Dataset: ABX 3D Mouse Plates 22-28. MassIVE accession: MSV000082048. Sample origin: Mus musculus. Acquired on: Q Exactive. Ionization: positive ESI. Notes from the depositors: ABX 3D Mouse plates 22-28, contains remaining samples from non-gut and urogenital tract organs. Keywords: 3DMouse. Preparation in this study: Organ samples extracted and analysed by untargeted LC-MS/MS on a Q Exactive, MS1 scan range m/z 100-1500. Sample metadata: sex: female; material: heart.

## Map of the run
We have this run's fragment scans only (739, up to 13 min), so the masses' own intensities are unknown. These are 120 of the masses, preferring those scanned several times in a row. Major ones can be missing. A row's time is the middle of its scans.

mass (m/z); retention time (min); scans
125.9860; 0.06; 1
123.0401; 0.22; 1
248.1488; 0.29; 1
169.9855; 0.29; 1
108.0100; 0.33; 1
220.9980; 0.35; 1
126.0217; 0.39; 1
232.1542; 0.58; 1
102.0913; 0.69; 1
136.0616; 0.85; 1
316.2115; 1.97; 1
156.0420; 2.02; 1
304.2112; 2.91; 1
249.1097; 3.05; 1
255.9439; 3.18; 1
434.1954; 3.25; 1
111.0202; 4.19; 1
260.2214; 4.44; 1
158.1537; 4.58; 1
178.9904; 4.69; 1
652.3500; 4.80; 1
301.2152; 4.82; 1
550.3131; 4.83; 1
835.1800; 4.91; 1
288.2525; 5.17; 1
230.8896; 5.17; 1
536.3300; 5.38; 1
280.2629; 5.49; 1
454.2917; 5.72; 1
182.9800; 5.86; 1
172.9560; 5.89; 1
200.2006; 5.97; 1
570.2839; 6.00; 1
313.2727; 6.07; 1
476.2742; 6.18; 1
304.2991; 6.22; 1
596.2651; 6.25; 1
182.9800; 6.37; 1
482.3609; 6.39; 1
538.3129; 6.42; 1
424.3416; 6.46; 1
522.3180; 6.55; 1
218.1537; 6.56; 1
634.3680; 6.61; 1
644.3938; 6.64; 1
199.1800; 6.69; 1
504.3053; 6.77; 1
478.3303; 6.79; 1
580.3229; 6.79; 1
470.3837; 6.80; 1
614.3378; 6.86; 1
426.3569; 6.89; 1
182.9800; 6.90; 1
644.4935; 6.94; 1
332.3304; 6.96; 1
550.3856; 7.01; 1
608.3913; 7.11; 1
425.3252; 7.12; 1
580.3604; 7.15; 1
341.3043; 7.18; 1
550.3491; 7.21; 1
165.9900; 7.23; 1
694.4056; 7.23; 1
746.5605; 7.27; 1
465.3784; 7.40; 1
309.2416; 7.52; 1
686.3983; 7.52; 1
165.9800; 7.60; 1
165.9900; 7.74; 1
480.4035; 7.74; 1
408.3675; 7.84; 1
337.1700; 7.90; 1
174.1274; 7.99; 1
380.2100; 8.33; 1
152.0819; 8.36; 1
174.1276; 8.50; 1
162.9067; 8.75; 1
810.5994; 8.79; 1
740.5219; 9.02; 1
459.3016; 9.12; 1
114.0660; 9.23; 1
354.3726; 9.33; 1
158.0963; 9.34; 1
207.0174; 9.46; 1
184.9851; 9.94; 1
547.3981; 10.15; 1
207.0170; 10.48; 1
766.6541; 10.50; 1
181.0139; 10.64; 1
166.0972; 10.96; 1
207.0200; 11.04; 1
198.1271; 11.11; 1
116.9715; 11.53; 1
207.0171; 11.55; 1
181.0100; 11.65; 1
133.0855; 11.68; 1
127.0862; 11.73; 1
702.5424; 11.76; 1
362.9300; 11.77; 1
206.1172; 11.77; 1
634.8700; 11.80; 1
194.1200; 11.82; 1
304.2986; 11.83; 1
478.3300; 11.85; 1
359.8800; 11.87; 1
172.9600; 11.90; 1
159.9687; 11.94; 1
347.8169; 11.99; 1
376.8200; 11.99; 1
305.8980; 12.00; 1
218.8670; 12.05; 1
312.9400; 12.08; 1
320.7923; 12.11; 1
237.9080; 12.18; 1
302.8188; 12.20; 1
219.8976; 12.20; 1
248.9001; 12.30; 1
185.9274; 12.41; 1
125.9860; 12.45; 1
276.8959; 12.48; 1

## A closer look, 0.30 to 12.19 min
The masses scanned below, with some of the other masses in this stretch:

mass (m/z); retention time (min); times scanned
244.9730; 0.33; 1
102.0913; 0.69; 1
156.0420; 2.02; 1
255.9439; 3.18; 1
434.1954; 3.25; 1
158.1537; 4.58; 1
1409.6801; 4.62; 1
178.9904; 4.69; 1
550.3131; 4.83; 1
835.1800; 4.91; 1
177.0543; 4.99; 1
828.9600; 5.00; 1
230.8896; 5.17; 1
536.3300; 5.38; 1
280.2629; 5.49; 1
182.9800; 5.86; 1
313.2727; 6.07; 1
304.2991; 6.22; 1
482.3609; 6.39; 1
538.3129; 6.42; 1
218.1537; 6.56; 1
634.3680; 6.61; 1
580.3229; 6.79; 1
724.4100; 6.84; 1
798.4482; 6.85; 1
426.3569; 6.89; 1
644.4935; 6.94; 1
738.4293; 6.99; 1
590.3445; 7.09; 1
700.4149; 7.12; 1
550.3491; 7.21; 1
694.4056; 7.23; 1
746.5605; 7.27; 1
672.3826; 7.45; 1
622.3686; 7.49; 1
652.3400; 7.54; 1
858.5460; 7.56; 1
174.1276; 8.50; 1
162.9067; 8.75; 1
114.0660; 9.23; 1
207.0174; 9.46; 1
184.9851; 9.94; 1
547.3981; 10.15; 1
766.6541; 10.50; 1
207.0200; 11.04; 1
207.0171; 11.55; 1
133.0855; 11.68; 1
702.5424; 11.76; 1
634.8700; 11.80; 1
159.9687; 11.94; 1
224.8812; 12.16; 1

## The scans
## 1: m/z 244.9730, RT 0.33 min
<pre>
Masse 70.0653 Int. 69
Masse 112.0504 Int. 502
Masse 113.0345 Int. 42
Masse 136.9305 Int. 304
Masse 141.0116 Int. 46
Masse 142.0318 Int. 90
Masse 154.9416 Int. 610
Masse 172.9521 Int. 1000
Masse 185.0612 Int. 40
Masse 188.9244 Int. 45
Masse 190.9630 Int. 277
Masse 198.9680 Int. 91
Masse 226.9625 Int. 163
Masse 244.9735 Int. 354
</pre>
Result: Reads as inorganic or metal-containing ion. (p = 0.80)

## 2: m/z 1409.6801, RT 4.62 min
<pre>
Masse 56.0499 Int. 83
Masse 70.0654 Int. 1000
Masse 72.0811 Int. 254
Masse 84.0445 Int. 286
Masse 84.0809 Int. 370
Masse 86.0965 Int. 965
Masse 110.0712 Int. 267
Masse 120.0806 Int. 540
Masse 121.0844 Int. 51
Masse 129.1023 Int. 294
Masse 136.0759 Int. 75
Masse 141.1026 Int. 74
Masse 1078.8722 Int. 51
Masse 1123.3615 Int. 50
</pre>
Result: Low-mass fragments fit 141.1026 C7H13N2O+, 136.0759 C8H10NO+, 129.1023 C6H13N2O+, 120.0806 C8H10N+, 110.0712 C5H8N3+, 86.0965 C5H12N+, 84.0809 C5H10N+, 84.0445 C4H6NO+, 72.0811 C4H10N+, 70.0654 C4H8N+, 56.0499 C3H6N+. Commonly read as 120.0806 (phenylalanine immonium), 110.0712 (histidine immonium), 86.0965 (leucine or isoleucine immonium), though other structures fit.

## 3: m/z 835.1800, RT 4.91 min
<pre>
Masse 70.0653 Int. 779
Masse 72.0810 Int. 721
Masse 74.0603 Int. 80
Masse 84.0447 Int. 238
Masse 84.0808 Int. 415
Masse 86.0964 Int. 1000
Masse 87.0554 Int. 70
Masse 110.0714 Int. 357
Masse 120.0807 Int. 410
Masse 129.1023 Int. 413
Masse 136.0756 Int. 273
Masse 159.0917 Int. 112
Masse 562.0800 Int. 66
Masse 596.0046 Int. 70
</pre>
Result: Low-mass fragments fit 159.0917 C10H11N2+, 136.0756 C8H10NO+, 129.1023 C6H13N2O+, 120.0807 C8H10N+, 110.0714 C5H8N3+, 87.0554 C3H7N2O+, 86.0964 C5H12N+, 84.0808 C5H10N+, 84.0447 C4H6NO+, 74.0603 C3H8NO+, 72.0810 C4H10N+, 70.0653 C4H8N+. Commonly read as 136.0756 (tyrosine immonium), 120.0807 (phenylalanine immonium), 110.0714 (histidine immonium), though other structures fit.

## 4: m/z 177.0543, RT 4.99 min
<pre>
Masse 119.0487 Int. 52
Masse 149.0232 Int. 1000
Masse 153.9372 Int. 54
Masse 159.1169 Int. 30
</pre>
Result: Ion formula C10H9O3+; adduct and structure open. (p = 0.96).
Assigned peaks: m/z 149.0232 C8H5O3+ loss of C2H4; m/z 119.0487 C8H7O+ loss of C2H2O2

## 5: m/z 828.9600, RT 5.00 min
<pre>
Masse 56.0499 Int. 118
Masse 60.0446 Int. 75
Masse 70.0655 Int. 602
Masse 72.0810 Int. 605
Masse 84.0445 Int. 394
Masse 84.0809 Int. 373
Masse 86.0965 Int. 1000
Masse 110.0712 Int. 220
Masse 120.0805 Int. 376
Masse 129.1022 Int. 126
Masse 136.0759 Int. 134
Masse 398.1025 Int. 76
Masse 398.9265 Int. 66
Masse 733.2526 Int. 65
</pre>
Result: Low-mass fragments fit 136.0759 C8H10NO+, 129.1022 C6H13N2O+, 120.0805 C8H10N+, 110.0712 C5H8N3+, 86.0965 C5H12N+, 84.0809 C5H10N+, 84.0445 C4H6NO+, 72.0810 C4H10N+, 70.0655 C4H8N+, 60.0446 C2H6NO+, 56.0499 C3H6N+. Commonly read as 120.0805 (phenylalanine immonium), 110.0712 (histidine immonium), 86.0965 (leucine or isoleucine immonium), though other structures fit.

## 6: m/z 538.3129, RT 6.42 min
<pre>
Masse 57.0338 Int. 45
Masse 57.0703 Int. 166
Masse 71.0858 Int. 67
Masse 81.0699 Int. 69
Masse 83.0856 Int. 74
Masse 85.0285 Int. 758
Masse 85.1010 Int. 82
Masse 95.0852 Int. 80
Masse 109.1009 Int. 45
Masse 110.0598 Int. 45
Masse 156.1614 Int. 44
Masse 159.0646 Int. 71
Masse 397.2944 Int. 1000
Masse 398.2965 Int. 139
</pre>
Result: Ion formula C25H49NO9P+; adduct and structure open. (p = 0.95). Class: Glycerophospholipids.
Assigned peaks: m/z 397.2944 C23H41O5+; m/z 159.0646 C7H11O4+; m/z 110.0598 C6H8NO+; m/z 109.1009 C8H13+; m/z 95.0852 C7H11+; m/z 85.1010 C6H13+; m/z 85.0285 C4H5O2+; m/z 83.0856 C6H11+; m/z 81.0699 C6H9+; m/z 71.0858 C5H11+; m/z 57.0703 C4H9+; m/z 57.0338 C3H5O+

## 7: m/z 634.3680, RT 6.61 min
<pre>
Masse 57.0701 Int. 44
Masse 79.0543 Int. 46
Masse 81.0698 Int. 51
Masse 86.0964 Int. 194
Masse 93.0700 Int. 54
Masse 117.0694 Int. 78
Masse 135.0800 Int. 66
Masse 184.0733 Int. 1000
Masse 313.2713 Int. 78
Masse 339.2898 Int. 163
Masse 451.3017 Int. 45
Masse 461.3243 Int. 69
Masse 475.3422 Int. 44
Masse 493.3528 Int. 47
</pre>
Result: Ion formula C29H58NNaO10P+; adduct and structure open. Another ion of the same compound would help confirm this. (p = 0.92).
Assigned peaks: m/z 451.3017 C24H44NaO6+; m/z 339.2898 C21H39O3+; m/z 135.0800 C9H11O+; m/z 117.0694 C9H9+; m/z 93.0700 C7H9+; m/z 86.0964 C5H12N+; m/z 81.0698 C6H9+; m/z 79.0543 C6H7+; m/z 57.0701 C4H9+

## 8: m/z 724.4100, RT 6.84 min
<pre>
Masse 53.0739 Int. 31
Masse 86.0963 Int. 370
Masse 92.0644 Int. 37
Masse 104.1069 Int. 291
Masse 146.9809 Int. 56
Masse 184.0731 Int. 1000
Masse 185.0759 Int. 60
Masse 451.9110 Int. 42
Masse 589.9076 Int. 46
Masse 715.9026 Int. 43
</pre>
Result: Low-mass fragments fit 104.1069 C5H14NO+, 86.0963 C5H12N+. Commonly read as 104.1069 (choline), though other structures fit.

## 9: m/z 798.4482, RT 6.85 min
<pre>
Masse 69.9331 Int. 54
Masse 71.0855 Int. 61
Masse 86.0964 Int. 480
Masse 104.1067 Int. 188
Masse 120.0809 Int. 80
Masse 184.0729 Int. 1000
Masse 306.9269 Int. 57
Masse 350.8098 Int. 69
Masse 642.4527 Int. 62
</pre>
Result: Low-mass fragments fit 120.0809 C8H10N+, 104.1067 C5H14NO+, 86.0964 C5H12N+, 71.0855 C5H11+. Commonly read as 104.1067 (choline), though other structures fit.

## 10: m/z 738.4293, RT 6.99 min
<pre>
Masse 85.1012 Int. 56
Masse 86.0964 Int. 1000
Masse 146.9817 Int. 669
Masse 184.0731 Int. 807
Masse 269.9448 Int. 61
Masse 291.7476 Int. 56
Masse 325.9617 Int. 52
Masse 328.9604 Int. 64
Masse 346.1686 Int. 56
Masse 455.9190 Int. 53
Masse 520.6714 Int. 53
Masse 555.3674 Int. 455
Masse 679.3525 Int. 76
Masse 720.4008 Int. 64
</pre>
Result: Low-mass fragments fit 86.0964 C5H12N+, 85.1012 C6H13+.

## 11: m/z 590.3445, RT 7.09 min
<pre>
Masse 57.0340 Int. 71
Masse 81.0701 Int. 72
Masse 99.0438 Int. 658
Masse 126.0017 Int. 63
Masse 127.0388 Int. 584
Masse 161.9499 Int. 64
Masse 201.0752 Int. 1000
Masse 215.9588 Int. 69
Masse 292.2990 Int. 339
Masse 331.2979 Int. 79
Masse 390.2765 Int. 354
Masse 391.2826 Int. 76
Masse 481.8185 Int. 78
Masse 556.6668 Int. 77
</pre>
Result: Low-mass fragments fit 127.0388 C6H7O3+, 99.0438 C5H7O2+, 81.0701 C6H9+, 57.0340 C3H5O+.

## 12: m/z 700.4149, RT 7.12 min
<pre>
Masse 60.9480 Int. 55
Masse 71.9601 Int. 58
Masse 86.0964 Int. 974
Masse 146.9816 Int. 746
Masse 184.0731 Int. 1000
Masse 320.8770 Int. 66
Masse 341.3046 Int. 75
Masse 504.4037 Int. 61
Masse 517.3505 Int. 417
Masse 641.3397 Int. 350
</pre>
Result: Best ion formula, uncertain: C34H64NNaO10P+. (p = 0.82). Class: Glycerophospholipids.
Assigned peaks: m/z 641.3397 C31H55NaO10P+ loss of C3H9N; m/z 341.3046 C21H41O3+; m/z 146.9816 C2H5NaO4P+; m/z 86.0964 C5H12N+

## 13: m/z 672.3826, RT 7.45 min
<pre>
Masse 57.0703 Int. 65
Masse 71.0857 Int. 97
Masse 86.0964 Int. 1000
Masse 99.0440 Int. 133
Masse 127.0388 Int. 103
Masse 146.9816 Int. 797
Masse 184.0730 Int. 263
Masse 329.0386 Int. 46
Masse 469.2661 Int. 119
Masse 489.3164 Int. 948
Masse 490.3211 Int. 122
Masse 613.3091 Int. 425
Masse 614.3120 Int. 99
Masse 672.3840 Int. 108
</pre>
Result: Probably PC 24:2;O2, C32H60NO10P, as [M+Na]+. (p = 0.85).
Assigned peaks: m/z 672.3840 precursor; m/z 613.3091 C29H51NaO10P+ loss of C3H9N; m/z 146.9816 C2H5NaO4P+; m/z 127.0388 C6H7O3+; m/z 99.0440 C5H7O2+; m/z 86.0964 C5H12N+; m/z 71.0857 C5H11+; m/z 57.0703 C4H9+

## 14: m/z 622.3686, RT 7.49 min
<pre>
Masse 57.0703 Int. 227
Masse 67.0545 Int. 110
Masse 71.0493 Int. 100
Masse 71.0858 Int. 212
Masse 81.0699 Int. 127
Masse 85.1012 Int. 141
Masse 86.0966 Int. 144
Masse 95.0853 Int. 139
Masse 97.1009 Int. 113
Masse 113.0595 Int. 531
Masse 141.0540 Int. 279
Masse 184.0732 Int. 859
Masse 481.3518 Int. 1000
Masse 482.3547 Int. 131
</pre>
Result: Ion formula C30H57NO10P+; adduct and structure open. (p = 0.92). Class: Glycerophospholipids.
Assigned peaks: m/z 481.3518 C28H49O6+; m/z 184.0732 C5H15NO4P+; m/z 141.0540 C7H9O3+; m/z 113.0595 C6H9O2+; m/z 97.1009 C7H13+; m/z 95.0853 C7H11+; m/z 86.0966 C5H12N+; m/z 85.1012 C6H13+; m/z 81.0699 C6H9+; m/z 71.0858 C5H11+; m/z 71.0493 C4H7O+; m/z 67.0545 C5H7+; m/z 57.0703 C4H9+

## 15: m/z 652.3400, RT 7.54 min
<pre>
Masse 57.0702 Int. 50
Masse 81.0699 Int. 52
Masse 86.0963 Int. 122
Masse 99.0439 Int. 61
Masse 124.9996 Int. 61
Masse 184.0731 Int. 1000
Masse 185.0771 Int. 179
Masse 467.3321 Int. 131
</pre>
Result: Low-mass fragments fit 99.0439 C5H7O2+, 86.0963 C5H12N+, 81.0699 C6H9+.

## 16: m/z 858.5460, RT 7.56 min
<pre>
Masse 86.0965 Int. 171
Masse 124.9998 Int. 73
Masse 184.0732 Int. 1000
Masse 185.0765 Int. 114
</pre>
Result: Best ion formula, uncertain: C43H82NNaO12P+. Another ion of the same compound would help confirm this. (p = 0.71).
Assigned peaks: m/z 86.0965 C5H12N+

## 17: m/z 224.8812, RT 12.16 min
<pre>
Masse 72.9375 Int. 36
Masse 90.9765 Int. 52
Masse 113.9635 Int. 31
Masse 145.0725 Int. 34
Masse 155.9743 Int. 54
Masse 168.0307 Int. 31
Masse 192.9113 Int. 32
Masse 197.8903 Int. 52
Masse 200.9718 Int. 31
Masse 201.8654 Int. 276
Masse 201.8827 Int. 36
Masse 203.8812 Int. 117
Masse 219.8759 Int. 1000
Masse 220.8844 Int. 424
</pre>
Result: Reads as inorganic or metal-containing ion. (p = 0.80)

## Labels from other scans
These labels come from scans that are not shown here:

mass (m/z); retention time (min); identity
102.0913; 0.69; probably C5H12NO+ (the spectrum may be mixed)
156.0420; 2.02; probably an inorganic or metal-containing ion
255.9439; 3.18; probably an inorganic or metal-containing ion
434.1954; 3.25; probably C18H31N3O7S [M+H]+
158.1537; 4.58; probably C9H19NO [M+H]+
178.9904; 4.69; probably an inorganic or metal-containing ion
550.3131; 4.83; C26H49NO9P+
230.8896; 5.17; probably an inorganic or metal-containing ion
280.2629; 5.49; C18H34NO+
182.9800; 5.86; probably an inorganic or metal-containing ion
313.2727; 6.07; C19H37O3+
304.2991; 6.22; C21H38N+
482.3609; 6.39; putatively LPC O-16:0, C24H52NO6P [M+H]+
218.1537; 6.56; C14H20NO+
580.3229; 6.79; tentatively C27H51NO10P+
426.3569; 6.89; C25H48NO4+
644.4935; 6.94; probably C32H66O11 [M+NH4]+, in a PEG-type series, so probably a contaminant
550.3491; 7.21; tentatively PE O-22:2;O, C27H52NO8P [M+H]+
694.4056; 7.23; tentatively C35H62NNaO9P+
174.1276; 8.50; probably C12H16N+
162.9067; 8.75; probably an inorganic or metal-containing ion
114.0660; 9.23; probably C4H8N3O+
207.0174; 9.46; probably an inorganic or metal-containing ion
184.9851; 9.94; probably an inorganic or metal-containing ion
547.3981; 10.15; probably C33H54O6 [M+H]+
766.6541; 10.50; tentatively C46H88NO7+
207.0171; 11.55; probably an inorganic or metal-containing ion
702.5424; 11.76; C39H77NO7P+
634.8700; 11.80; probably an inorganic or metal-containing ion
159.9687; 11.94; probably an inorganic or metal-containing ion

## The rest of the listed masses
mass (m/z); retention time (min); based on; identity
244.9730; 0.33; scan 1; probably an inorganic or metal-containing ion
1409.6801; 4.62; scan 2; unknown
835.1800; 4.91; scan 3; unknown
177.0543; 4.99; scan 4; C10H9O3+
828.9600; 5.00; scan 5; unknown
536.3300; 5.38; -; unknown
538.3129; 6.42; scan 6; C25H49NO9P+
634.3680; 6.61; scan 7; probably C29H58NNaO10P+
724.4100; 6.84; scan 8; unknown
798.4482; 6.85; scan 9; unknown
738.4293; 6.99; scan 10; unknown
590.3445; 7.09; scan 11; unknown
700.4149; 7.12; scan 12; tentatively C34H64NNaO10P+
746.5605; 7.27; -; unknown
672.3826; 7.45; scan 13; likely PC 24:2;O2, C32H60NO10P [M+Na]+
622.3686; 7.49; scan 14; C30H57NO10P+
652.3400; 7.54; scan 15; unknown
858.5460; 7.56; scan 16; tentatively C43H82NNaO12P+
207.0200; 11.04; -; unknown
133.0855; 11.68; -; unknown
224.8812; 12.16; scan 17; probably an inorganic or metal-containing ion